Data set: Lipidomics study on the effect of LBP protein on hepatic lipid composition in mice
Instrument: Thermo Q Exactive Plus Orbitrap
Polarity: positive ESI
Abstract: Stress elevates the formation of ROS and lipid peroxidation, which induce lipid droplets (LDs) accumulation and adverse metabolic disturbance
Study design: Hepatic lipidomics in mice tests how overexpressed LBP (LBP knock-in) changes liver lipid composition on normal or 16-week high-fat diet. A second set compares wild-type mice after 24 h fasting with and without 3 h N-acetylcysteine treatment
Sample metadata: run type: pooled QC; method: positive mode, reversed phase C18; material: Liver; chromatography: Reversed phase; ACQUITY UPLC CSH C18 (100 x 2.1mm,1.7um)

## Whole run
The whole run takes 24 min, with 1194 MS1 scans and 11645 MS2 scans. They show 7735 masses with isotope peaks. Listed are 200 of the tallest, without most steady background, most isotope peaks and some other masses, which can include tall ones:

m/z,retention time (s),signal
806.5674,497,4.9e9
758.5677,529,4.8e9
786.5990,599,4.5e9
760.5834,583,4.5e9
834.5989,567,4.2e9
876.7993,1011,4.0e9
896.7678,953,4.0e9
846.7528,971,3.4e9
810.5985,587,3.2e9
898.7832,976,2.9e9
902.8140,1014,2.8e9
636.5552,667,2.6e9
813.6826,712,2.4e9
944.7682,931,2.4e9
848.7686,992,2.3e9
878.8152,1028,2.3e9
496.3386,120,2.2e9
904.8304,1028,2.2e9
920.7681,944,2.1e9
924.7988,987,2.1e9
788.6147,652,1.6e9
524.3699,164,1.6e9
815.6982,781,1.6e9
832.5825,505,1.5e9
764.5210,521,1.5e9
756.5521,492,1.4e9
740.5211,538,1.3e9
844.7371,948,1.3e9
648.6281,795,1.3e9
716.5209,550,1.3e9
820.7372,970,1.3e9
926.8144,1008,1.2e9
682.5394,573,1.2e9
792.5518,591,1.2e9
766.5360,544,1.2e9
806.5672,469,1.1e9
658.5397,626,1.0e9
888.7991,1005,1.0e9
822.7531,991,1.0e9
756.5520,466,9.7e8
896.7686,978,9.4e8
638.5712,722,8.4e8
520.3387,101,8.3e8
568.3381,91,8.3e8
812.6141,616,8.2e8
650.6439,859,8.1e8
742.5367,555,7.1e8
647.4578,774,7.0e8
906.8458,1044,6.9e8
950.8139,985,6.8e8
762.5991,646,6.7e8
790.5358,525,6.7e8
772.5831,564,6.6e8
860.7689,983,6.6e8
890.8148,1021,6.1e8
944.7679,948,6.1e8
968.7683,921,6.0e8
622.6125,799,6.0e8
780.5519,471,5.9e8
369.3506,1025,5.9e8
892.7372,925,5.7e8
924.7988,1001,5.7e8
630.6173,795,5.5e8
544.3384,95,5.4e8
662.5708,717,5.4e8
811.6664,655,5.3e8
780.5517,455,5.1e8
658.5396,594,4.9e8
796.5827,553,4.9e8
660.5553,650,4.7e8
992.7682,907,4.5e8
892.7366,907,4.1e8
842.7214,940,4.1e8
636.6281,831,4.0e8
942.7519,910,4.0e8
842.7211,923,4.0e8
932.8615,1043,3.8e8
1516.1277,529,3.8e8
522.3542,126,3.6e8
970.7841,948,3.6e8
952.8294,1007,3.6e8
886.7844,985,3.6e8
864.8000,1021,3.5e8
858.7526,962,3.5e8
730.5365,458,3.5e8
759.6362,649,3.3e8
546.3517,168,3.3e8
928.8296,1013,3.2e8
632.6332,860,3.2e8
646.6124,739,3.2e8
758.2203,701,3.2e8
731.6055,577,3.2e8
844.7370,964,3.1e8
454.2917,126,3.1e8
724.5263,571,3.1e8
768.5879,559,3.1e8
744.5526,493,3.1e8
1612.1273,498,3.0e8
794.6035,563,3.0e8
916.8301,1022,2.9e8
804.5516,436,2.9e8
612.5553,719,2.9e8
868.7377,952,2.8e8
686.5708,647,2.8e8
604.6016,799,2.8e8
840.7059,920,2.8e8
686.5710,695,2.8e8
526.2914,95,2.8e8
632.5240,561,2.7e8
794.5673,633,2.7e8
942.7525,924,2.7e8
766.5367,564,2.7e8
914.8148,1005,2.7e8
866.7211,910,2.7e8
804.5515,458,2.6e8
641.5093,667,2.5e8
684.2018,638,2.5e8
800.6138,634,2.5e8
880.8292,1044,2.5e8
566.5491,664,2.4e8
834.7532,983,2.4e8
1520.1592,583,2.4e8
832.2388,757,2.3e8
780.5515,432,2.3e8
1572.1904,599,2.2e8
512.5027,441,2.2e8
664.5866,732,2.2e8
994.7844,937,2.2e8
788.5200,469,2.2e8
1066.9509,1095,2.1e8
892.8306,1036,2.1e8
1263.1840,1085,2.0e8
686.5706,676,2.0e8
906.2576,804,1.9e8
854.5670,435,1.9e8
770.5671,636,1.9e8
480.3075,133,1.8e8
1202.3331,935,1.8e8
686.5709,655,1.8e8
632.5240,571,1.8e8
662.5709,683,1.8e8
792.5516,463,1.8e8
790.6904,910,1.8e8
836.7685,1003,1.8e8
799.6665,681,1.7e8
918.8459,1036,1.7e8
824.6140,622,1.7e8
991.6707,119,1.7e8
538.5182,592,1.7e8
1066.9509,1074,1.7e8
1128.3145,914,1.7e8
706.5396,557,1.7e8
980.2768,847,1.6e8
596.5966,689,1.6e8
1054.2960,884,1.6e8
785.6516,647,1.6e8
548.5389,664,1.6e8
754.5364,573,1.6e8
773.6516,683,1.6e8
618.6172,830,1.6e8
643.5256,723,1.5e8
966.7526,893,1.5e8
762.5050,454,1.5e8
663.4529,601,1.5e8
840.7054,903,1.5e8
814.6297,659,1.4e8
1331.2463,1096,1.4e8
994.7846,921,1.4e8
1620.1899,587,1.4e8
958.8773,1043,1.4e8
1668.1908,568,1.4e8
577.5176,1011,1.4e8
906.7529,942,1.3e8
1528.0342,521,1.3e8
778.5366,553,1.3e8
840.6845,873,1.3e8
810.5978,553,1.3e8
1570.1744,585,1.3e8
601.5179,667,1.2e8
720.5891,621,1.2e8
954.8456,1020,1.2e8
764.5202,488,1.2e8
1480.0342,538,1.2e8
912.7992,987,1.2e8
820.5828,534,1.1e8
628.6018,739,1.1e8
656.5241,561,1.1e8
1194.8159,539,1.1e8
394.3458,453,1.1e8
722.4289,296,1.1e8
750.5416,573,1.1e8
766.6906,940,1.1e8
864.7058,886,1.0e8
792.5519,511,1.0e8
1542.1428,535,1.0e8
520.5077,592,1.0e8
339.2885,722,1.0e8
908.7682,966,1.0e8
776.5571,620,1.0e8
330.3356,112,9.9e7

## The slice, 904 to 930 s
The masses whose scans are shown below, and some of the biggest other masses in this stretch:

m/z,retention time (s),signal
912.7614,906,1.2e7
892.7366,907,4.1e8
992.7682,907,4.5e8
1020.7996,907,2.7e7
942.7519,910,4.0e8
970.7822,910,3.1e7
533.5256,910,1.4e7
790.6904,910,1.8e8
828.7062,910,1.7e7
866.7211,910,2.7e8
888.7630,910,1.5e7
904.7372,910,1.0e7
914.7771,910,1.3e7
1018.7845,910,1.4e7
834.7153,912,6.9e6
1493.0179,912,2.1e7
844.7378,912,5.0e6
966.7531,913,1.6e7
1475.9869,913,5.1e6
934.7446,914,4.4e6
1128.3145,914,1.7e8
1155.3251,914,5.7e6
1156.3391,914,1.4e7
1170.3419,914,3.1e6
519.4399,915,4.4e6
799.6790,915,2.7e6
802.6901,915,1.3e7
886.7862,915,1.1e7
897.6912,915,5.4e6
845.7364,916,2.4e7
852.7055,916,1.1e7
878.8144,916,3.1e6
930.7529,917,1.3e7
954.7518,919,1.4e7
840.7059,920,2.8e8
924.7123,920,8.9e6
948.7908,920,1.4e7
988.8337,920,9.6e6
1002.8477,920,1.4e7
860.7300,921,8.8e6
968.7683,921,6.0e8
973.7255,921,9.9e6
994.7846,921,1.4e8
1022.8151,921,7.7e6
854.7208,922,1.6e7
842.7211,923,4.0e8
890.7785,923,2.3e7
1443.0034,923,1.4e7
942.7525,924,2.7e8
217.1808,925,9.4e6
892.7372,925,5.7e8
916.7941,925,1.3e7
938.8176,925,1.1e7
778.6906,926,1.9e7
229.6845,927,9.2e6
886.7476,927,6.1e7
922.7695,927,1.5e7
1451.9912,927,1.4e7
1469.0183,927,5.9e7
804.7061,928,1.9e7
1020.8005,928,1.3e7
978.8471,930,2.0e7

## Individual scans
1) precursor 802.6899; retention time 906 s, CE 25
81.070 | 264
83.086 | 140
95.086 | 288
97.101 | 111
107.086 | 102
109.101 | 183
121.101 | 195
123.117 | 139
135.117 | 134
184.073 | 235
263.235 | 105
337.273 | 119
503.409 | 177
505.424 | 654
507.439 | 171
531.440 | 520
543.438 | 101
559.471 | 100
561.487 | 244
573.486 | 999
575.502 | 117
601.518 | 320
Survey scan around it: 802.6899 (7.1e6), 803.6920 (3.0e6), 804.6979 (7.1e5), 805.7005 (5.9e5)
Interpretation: Lipid: TG 47:4 (C50H88O6, [M+NH4]+). Only the total of carbons and double bonds is known.
Peak assignments:
  81.070: C6H9+
  83.086: C6H11+
  95.086: C7H11+
  97.101: C7H13+
  107.086: C8H11+
  109.101: C8H13+
  121.101: C9H13+
  123.117: C9H15+
  135.117: C10H15+
  503.409: C32H55O4+
  505.424: C32H57O4+
  531.440: C34H59O4+
  559.471: C36H63O4+
  561.487: C36H65O4+
  573.486: C37H65O4+
  575.502: C37H67O4+
  601.518: C39H69O4+

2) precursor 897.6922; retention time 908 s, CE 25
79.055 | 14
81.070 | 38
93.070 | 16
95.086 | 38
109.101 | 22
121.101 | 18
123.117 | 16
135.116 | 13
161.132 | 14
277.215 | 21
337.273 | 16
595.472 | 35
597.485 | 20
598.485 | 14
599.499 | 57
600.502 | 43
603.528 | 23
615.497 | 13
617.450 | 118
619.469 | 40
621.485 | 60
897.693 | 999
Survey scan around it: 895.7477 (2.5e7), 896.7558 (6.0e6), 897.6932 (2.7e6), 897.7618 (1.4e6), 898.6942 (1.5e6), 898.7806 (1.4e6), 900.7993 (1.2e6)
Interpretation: Ion formula C57H94NaO6+; adduct and structure open. Class: Glycerolipids. This scan alone may not settle the call.
Peak assignments:
  79.055: C6H7+
  81.070: C6H9+
  93.070: C7H9+
  95.086: C7H11+
  109.101: C8H13+
  121.101: C9H13+
  123.117: C9H15+
  135.116: C10H15+
  161.132: C12H17+
  277.215: C16H30NaO2+
  597.485: C37H66NaO4+
  599.499: C37H68NaO4+
  619.469: C39H64NaO4+
  621.485: C39H66NaO4+
  897.693: C57H94NaO6+ (precursor)

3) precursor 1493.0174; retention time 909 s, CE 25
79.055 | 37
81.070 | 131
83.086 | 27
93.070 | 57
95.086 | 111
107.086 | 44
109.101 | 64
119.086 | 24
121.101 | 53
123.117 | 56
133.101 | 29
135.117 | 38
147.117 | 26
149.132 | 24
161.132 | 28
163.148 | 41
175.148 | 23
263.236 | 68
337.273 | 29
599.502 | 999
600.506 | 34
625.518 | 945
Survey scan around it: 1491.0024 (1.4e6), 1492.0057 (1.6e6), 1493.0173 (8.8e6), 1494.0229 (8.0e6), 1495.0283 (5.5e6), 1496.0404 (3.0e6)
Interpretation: Ion formula probably C83H148NO17P2+. Much of the strong signal is not assigned to this ion.

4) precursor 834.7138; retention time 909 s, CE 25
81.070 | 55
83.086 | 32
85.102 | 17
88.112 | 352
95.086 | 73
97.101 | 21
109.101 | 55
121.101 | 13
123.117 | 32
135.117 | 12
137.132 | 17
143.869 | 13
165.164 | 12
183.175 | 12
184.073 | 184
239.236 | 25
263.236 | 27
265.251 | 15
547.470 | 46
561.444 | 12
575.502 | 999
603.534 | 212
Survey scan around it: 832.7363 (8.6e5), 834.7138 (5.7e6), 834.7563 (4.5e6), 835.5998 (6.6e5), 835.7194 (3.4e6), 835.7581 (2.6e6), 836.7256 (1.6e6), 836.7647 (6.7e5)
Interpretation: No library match. Formula: undetermined. Low-mass fragments fit 109.101 C8H13+, 95.086 C7H11+, 88.112 C5H14N+, 81.070 C6H9+.

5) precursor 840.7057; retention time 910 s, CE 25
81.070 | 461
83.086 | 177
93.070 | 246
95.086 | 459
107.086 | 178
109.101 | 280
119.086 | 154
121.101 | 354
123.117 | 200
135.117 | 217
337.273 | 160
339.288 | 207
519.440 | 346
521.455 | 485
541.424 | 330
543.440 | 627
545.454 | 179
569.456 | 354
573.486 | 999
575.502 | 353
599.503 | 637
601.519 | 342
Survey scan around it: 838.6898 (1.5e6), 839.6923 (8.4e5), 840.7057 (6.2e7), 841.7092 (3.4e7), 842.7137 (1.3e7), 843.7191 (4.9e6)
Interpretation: triacylglycerol; TG 50:6; C53H90O6; [M+NH4]+.
Peak assignments:
  81.070: C6H9+
  83.086: C6H11+
  93.070: C7H9+
  95.086: C7H11+
  107.086: C8H11+
  109.101: C8H13+
  119.086: C9H11+
  121.101: C9H13+
  123.117: C9H15+
  135.117: C10H15+
  519.440: C33H59O4+
  521.455: C33H61O4+
  541.424: C35H57O4+
  543.440: C35H59O4+
  569.456: C37H61O4+
  573.486: C37H65O4+
  599.503: C39H67O4+
  601.519: C39H69O4+

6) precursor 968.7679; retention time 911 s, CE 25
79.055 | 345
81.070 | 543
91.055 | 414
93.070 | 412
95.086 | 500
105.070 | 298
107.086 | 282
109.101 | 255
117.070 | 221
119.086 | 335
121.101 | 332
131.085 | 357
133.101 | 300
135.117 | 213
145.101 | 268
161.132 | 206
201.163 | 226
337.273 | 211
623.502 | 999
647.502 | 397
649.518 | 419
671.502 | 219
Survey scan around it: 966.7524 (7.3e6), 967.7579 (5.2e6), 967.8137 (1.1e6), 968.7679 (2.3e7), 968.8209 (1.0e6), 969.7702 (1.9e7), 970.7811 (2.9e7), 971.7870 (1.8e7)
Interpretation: Level 3: TG 60:12 | C63H98O6 | [M+NH4]+.
Peak assignments:
  79.055: C6H7+
  81.070: C6H9+
  91.055: C7H7+
  93.070: C7H9+
  95.086: C7H11+
  105.070: C8H9+
  107.086: C8H11+
  109.101: C8H13+
  117.070: C9H9+
  119.086: C9H11+
  121.101: C9H13+
  131.085: C10H11+
  133.101: C10H13+
  135.117: C10H15+
  145.101: C11H13+
  161.132: C12H17+
  201.163: C15H21+
  337.273: C21H37O3+
  623.502: C41H67O4+
  647.502: C43H67O4+
  649.518: C43H69O4+
  671.502: C45H67O4+

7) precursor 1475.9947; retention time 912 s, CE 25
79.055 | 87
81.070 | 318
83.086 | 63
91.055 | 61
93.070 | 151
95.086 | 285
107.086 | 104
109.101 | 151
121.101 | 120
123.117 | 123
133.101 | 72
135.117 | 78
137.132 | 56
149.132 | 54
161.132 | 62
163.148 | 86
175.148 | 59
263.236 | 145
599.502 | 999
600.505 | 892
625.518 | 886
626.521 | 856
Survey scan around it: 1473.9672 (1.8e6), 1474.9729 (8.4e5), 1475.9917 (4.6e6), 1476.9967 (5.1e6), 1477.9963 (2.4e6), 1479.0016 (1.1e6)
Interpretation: Ion formula probably C83H145O17P2+. Much of the strong signal is not assigned to this ion.

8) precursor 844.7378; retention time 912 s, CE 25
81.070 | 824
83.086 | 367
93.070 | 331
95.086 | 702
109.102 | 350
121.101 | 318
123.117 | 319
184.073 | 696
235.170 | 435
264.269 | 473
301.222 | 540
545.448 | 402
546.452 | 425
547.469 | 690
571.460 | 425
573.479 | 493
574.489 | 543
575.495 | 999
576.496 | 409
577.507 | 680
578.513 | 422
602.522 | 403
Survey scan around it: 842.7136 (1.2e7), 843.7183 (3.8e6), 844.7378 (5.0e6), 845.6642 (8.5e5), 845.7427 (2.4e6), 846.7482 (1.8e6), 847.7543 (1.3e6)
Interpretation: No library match. Formula: undetermined. Low-mass fragments fit 123.117 C9H15+, 121.101 C9H13+, 109.102 C8H13+, 95.086 C7H11+, 93.070 C7H9+, 83.086 C6H11+, 81.070 C6H9+.

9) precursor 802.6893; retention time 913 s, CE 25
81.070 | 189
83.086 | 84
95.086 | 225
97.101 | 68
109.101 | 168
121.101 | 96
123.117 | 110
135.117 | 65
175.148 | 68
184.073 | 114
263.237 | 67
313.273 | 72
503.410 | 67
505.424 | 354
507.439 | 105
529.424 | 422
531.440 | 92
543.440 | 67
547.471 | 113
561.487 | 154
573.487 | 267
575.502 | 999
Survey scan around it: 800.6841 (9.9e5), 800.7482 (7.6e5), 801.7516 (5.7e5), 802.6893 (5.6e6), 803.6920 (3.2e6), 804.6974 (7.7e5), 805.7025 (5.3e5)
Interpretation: Lipid: TG 47:4 (C50H88O6, [M+NH4]+). Sum composition; the individual chains are not resolved.
Peak assignments:
  81.070: C6H9+
  83.086: C6H11+
  95.086: C7H11+
  97.101: C7H13+
  109.101: C8H13+
  121.101: C9H13+
  123.117: C9H15+
  135.117: C10H15+
  175.148: C13H19+
  263.237: C18H31O+
  313.273: C19H37O3+
  503.410: C32H55O4+
  505.424: C32H57O4+
  529.424: C34H57O4+
  531.440: C34H59O4+
  543.440: C35H59O4+
  547.471: C35H63O4+
  561.487: C36H65O4+
  573.487: C37H65O4+
  575.502: C37H67O4+

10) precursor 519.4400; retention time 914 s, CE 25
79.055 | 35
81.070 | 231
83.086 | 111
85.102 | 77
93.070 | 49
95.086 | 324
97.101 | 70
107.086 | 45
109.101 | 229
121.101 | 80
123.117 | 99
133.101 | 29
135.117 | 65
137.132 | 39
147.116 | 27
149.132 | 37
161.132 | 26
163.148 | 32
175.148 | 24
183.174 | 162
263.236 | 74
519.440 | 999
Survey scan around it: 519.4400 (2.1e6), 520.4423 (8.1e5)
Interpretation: Ion formula C33H59O4+; adduct and structure open. Class: Glycerolipids.
Peak assignments:
  79.055: C6H7+
  81.070: C6H9+
  83.086: C6H11+
  85.102: C6H13+
  93.070: C7H9+
  95.086: C7H11+
  97.101: C7H13+
  107.086: C8H11+
  109.101: C8H13+
  121.101: C9H13+
  123.117: C9H15+
  133.101: C10H13+
  135.117: C10H15+
  137.132: C10H17+
  147.116: C11H15+
  149.132: C11H17+
  161.132: C12H17+
  163.148: C12H19+
  175.148: C13H19+
  183.174: C12H23O+
  263.236: C18H31O+
  519.440: C33H59O4+ (precursor)

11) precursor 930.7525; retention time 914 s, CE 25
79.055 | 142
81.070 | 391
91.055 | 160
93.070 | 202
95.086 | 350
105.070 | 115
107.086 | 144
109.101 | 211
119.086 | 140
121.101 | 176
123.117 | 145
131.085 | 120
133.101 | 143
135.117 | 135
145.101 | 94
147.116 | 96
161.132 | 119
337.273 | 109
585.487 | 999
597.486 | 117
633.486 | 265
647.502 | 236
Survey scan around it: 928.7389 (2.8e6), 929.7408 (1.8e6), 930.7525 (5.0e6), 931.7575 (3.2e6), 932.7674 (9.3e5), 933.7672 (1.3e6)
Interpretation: Level 3: TG 57:10 | C60H96O6 | [M+NH4]+.
Peak assignments:
  79.055: C6H7+
  81.070: C6H9+
  91.055: C7H7+
  93.070: C7H9+
  95.086: C7H11+
  105.070: C8H9+
  107.086: C8H11+
  109.101: C8H13+
  119.086: C9H11+
  121.101: C9H13+
  123.117: C9H15+
  131.085: C10H11+
  133.101: C10H13+
  135.117: C10H15+
  145.101: C11H13+
  147.116: C11H15+
  161.132: C12H17+
  337.273: C21H37O3+
  585.487: C38H65O4+
  633.486: C42H65O4+
  647.502: C43H67O4+

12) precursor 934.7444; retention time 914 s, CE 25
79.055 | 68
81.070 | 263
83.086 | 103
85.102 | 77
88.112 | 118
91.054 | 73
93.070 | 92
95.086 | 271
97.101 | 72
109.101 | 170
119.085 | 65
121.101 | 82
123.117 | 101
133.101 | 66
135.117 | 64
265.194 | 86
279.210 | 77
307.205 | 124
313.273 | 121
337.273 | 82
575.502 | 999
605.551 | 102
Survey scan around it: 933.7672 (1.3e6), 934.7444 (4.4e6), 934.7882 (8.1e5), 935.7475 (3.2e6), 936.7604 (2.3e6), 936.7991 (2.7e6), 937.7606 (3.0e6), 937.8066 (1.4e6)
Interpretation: Precursor ion composition C59H100NO7+; no structure assigned.
Peak assignments:
  79.055: C6H7+
  81.070: C6H9+
  83.086: C6H11+
  85.102: C6H13+
  88.112: C5H14N+
  91.054: C7H7+
  93.070: C7H9+
  95.086: C7H11+
  97.101: C7H13+
  109.101: C8H13+
  119.085: C9H11+
  121.101: C9H13+
  123.117: C9H15+
  133.101: C10H13+
  135.117: C10H15+
  313.273: C19H37O3+
  575.502: C37H67O4+
  605.551: C39H73O4+

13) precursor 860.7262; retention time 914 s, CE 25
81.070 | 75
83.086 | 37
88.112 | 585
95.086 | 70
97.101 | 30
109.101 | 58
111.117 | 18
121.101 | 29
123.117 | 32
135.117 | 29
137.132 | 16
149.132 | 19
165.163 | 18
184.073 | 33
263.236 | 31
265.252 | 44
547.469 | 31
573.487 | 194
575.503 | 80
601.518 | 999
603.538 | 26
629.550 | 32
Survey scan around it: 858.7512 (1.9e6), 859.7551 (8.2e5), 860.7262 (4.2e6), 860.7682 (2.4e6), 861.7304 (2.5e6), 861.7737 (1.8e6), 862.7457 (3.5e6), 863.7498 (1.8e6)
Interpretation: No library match. Formula: undetermined. Low-mass fragments fit 109.101 C8H13+, 95.086 C7H11+, 88.112 C5H14N+, 81.070 C6H9+.

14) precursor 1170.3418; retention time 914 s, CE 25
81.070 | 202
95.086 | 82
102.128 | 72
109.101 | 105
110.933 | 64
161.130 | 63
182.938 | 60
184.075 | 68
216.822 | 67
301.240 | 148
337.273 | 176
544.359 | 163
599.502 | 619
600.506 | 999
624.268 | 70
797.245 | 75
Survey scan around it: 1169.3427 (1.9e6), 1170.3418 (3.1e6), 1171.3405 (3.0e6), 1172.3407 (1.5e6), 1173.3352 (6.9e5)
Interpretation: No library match. Formula: undetermined. Low-mass fragments fit 109.101 C8H13+, 102.128 C6H16N+, 95.086 C7H11+, 81.070 C6H9+.

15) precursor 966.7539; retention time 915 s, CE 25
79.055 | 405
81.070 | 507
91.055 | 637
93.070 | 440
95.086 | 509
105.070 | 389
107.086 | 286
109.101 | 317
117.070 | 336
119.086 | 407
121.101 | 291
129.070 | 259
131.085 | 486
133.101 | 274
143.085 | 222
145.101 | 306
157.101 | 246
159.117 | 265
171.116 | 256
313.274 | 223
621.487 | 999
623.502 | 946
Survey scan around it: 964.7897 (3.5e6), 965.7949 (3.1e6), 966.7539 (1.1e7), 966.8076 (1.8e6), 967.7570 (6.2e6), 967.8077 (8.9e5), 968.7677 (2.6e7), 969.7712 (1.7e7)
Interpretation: C63H100NO6+; most likely C63H96O6 as [M+NH4]+. No structure assigned. Class: Glycerolipids.
Peak assignments:
  79.055: C6H7+
  81.070: C6H9+
  91.055: C7H7+
  93.070: C7H9+
  95.086: C7H11+
  105.070: C8H9+
  107.086: C8H11+
  109.101: C8H13+
  117.070: C9H9+
  119.086: C9H11+
  121.101: C9H13+
  129.070: C10H9+
  131.085: C10H11+
  133.101: C10H13+
  143.085: C11H11+
  145.101: C11H13+
  157.101: C12H13+
  159.117: C12H15+
  171.116: C13H15+
  313.274: C19H37O3+
  621.487: C41H65O4+
  623.502: C41H67O4+

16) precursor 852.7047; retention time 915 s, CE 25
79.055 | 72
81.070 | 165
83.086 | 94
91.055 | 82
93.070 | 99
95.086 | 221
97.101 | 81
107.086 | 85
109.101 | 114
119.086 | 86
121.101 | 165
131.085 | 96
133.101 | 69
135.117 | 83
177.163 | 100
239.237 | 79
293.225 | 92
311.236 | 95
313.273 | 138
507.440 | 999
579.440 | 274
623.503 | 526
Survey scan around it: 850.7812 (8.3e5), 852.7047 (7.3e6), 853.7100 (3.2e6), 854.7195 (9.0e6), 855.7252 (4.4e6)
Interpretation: [M+NH4]+ of TG 51:7, C54H90O6 (rule-based lipid annotation).
Peak assignments:
  79.055: C6H7+
  81.070: C6H9+
  83.086: C6H11+
  91.055: C7H7+
  93.070: C7H9+
  95.086: C7H11+
  97.101: C7H13+
  107.086: C8H11+
  109.101: C8H13+
  119.086: C9H11+
  121.101: C9H13+
  131.085: C10H11+
  133.101: C10H13+
  135.117: C10H15+
  177.163: C13H21+
  239.237: C16H31O+
  313.273: C19H37O3+
  507.440: C32H59O4+
  579.440: C38H59O4+
  623.503: C41H67O4+

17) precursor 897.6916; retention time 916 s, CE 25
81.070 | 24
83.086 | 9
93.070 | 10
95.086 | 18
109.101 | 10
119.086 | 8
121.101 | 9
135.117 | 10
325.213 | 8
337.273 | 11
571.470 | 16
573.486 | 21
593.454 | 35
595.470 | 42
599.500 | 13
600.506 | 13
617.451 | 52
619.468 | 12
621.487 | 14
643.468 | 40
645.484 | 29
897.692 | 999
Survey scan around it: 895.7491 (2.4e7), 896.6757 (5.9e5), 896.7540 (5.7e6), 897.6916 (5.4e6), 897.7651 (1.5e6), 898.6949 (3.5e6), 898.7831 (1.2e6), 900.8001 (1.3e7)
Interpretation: Ion formula C57H94NaO6+; adduct and structure open. Class: Glycerolipids.
Peak assignments:
  81.070: C6H9+
  83.086: C6H11+
  93.070: C7H9+
  95.086: C7H11+
  109.101: C8H13+
  119.086: C9H11+
  121.101: C9H13+
  135.117: C10H15+
  337.273: C19H38NaO3+
  571.470: C35H64NaO4+
  573.486: C35H66NaO4+
  593.454: C37H62NaO4+
  595.470: C37H64NaO4+
  599.500: C37H68NaO4+
  619.468: C39H64NaO4+
  643.468: C41H64NaO4+
  645.484: C41H66NaO4+
  897.692: C57H94NaO6+ (precursor)

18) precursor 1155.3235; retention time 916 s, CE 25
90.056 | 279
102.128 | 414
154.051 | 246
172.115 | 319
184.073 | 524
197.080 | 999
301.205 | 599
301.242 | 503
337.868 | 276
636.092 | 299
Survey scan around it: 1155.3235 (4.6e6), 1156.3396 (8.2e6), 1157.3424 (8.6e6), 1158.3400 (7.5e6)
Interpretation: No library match. Formula: undetermined. Low-mass fragments fit 154.051 C7H8NO3+, 102.128 C6H16N+.

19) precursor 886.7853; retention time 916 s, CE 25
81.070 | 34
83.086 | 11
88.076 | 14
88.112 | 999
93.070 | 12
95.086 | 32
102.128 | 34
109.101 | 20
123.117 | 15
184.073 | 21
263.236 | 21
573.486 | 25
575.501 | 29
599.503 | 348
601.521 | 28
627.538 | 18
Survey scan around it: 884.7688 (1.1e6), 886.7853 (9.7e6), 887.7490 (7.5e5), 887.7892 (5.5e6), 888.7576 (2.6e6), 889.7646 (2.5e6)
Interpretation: Ion formula C56H104NO6+; adduct and structure open. Class: Glycerolipids.
Peak assignments:
  599.503: C39H67O4+

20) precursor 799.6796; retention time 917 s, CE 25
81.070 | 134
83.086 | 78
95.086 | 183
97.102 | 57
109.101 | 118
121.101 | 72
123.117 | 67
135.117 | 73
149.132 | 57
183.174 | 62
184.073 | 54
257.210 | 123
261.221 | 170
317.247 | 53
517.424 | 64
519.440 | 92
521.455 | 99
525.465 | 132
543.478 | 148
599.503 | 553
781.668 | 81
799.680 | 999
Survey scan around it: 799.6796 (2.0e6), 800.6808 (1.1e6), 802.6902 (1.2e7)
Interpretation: C51H91O6+; most likely C51H90O6 as [M+H]+. No structure assigned.
Peak assignments:
  81.070: C6H9+
  83.086: C6H11+
  95.086: C7H11+
  97.102: C7H13+
  109.101: C8H13+
  121.101: C9H13+
  123.117: C9H15+
  135.117: C10H15+
  149.132: C11H17+
  183.174: C12H23O+
  261.221: C18H29O+
  317.247: C21H33O2+
  519.440: C33H59O4+
  543.478: C36H63O3+
  599.503: C39H67O4+
  799.680: C51H91O6+ (precursor)

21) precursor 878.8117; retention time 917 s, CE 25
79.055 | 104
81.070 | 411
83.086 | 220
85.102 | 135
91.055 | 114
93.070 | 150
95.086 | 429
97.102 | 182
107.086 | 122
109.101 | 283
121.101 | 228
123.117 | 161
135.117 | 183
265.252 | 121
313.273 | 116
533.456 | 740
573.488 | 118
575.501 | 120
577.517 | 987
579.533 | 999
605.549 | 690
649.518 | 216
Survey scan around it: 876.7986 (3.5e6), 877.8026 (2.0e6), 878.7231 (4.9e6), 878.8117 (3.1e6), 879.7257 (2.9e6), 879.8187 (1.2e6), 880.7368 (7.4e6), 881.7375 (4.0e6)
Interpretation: Ion formula probably C55H108NO6+. Class: Glycerolipids. The spectrum may be mixed.
Peak assignments:
  79.055: C6H7+
  81.070: C6H9+
  83.086: C6H11+
  85.102: C6H13+
  91.055: C7H7+
  93.070: C7H9+
  95.086: C7H11+
  97.102: C7H13+
  107.086: C8H11+
  109.101: C8H13+
  121.101: C9H13+
  123.117: C9H15+
  135.117: C10H15+
  265.252: C18H33O+
  313.273: C19H37O3+
  577.517: C37H69O4+
  605.549: C39H73O4+

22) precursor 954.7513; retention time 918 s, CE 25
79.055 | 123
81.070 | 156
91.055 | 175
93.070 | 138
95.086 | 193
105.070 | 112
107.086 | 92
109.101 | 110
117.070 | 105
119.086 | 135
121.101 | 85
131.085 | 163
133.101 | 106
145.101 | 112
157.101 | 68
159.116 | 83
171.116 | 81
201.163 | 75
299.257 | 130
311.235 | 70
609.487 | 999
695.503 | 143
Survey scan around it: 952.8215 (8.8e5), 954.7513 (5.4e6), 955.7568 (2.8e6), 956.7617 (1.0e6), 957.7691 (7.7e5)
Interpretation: Level 3: TG 59:12 | C62H96O6 | [M+NH4]+. Only the total of carbons and double bonds is known.
Peak assignments:
  79.055: C6H7+
  81.070: C6H9+
  91.055: C7H7+
  93.070: C7H9+
  95.086: C7H11+
  105.070: C8H9+
  107.086: C8H11+
  109.101: C8H13+
  117.070: C9H9+
  119.086: C9H11+
  121.101: C9H13+
  131.085: C10H11+
  133.101: C10H13+
  145.101: C11H13+
  157.101: C12H13+
  159.116: C12H15+
  171.116: C13H15+
  201.163: C15H21+
  609.487: C40H65O4+
  695.503: C47H67O4+

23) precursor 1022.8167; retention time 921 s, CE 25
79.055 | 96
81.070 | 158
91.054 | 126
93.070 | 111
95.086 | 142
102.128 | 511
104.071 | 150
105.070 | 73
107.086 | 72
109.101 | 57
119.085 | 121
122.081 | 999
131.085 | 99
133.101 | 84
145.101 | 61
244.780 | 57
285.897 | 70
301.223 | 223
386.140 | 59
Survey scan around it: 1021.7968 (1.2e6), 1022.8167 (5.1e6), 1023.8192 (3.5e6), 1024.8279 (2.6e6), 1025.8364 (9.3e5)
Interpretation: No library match. Formula: undetermined. Low-mass fragments fit 133.101 C10H13+, 131.085 C10H11+, 122.081 C4H12NO3+, 119.085 C9H11+, 109.101 C8H13+, 107.086 C8H11+, 105.070 C8H9+, 104.071 C4H10NO2+, 102.128 C6H16N+, 95.086 C7H11+, 93.070 C7H9+, 91.054 C7H7+, 81.070 C6H9+, 79.055 C6H7+.

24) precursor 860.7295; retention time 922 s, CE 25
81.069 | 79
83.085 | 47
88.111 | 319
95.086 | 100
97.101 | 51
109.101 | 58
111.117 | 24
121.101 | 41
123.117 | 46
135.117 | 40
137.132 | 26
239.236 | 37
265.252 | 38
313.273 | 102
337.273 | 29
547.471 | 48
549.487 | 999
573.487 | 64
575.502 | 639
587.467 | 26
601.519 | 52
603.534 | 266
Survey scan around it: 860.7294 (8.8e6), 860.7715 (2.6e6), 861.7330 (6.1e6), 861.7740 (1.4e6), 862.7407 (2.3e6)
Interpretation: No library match. Formula: undetermined. Low-mass fragments fit 109.101 C8H13+, 97.101 C7H13+, 95.086 C7H11+, 81.069 C6H9+.

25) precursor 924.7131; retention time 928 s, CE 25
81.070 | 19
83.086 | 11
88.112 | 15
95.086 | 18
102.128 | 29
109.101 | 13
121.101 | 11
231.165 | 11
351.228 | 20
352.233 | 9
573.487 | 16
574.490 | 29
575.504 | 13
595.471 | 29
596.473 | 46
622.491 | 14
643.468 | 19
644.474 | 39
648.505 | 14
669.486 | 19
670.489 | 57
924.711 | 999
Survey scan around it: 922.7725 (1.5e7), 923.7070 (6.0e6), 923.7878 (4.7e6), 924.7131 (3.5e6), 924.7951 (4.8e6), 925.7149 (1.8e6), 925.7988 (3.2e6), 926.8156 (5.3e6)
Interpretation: Ion formula C59H96NaO6+; adduct and structure open. What was isolated is the M+1 isotope of that ion. The spectrum may be mixed.

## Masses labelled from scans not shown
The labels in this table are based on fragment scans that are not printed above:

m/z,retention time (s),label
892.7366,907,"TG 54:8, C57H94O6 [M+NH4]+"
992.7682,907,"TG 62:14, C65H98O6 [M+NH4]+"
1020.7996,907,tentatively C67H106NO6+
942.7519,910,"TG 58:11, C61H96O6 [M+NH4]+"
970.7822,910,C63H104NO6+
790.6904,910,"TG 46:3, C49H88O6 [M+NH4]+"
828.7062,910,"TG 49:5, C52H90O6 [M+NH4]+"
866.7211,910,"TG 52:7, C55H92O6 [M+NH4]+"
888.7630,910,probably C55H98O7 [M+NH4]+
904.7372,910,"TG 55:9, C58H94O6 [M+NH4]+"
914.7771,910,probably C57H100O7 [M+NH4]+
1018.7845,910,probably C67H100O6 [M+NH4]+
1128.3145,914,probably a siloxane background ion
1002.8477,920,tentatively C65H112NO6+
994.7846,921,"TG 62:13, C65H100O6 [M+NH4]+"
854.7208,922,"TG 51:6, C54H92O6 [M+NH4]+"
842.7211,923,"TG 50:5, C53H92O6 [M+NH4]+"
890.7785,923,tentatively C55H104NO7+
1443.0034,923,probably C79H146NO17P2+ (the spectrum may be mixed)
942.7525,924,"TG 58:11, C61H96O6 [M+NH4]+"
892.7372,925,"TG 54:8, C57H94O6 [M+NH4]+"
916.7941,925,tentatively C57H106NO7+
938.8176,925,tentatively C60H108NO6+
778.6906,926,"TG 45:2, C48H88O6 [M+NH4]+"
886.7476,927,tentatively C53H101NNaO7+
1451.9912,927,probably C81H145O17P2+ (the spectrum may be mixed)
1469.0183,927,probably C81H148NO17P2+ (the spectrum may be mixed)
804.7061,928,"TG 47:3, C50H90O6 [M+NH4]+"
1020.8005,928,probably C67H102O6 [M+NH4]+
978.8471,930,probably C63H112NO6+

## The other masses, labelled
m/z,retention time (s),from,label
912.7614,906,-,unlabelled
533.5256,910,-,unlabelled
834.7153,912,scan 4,unlabelled
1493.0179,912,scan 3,tentatively C83H148NO17P2+ (the spectrum may be mixed)
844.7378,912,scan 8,unlabelled
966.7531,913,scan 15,probably C63H96O6 [M+NH4]+
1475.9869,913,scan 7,tentatively C83H145O17P2+ (the spectrum may be mixed)
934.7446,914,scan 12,C59H100NO7+
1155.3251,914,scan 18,unlabelled
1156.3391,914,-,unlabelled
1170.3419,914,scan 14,unlabelled
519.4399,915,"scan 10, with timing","C33H59O4+, probably an in-source fragment of the molecule that gives 799.6790 (C51H90O6)"
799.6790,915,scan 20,probably C51H90O6 [M+H]+
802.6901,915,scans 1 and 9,"TG 47:4, C50H88O6 [M+NH4]+"
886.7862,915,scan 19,C56H104NO6+
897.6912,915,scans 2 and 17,probably C57H94NaO6+
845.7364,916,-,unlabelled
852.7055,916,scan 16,"TG 51:7, C54H90O6 [M+NH4]+"
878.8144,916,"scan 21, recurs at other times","tentatively C55H108NO6+ (the spectrum may be mixed) (perhaps background, or a peak's tail)"
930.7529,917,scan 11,"TG 57:10, C60H96O6 [M+NH4]+"
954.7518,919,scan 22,"TG 59:12, C62H96O6 [M+NH4]+"
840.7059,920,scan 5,"TG 50:6, C53H90O6 [M+NH4]+"
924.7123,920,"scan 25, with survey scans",probably an isotope peak of 923.7075
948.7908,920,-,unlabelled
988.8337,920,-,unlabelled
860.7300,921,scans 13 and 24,unlabelled
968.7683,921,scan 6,"TG 60:12, C63H98O6 [M+NH4]+"
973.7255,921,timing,probably [M+Na]+ of the molecule that gives 968.7683 (TG 60:12)
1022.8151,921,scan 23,unlabelled
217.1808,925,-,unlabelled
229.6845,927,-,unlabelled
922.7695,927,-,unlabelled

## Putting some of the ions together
- At 915 s, 2 masses probably come from one molecule, C51H90O6: 799.6790 [M+H]+ and 519.4399 fragment.
- At 921 s, 2 masses probably come from one molecule, TG 60:12 (C63H98O6): 968.7683 [M+NH4]+ and 973.7255 [M+Na]+.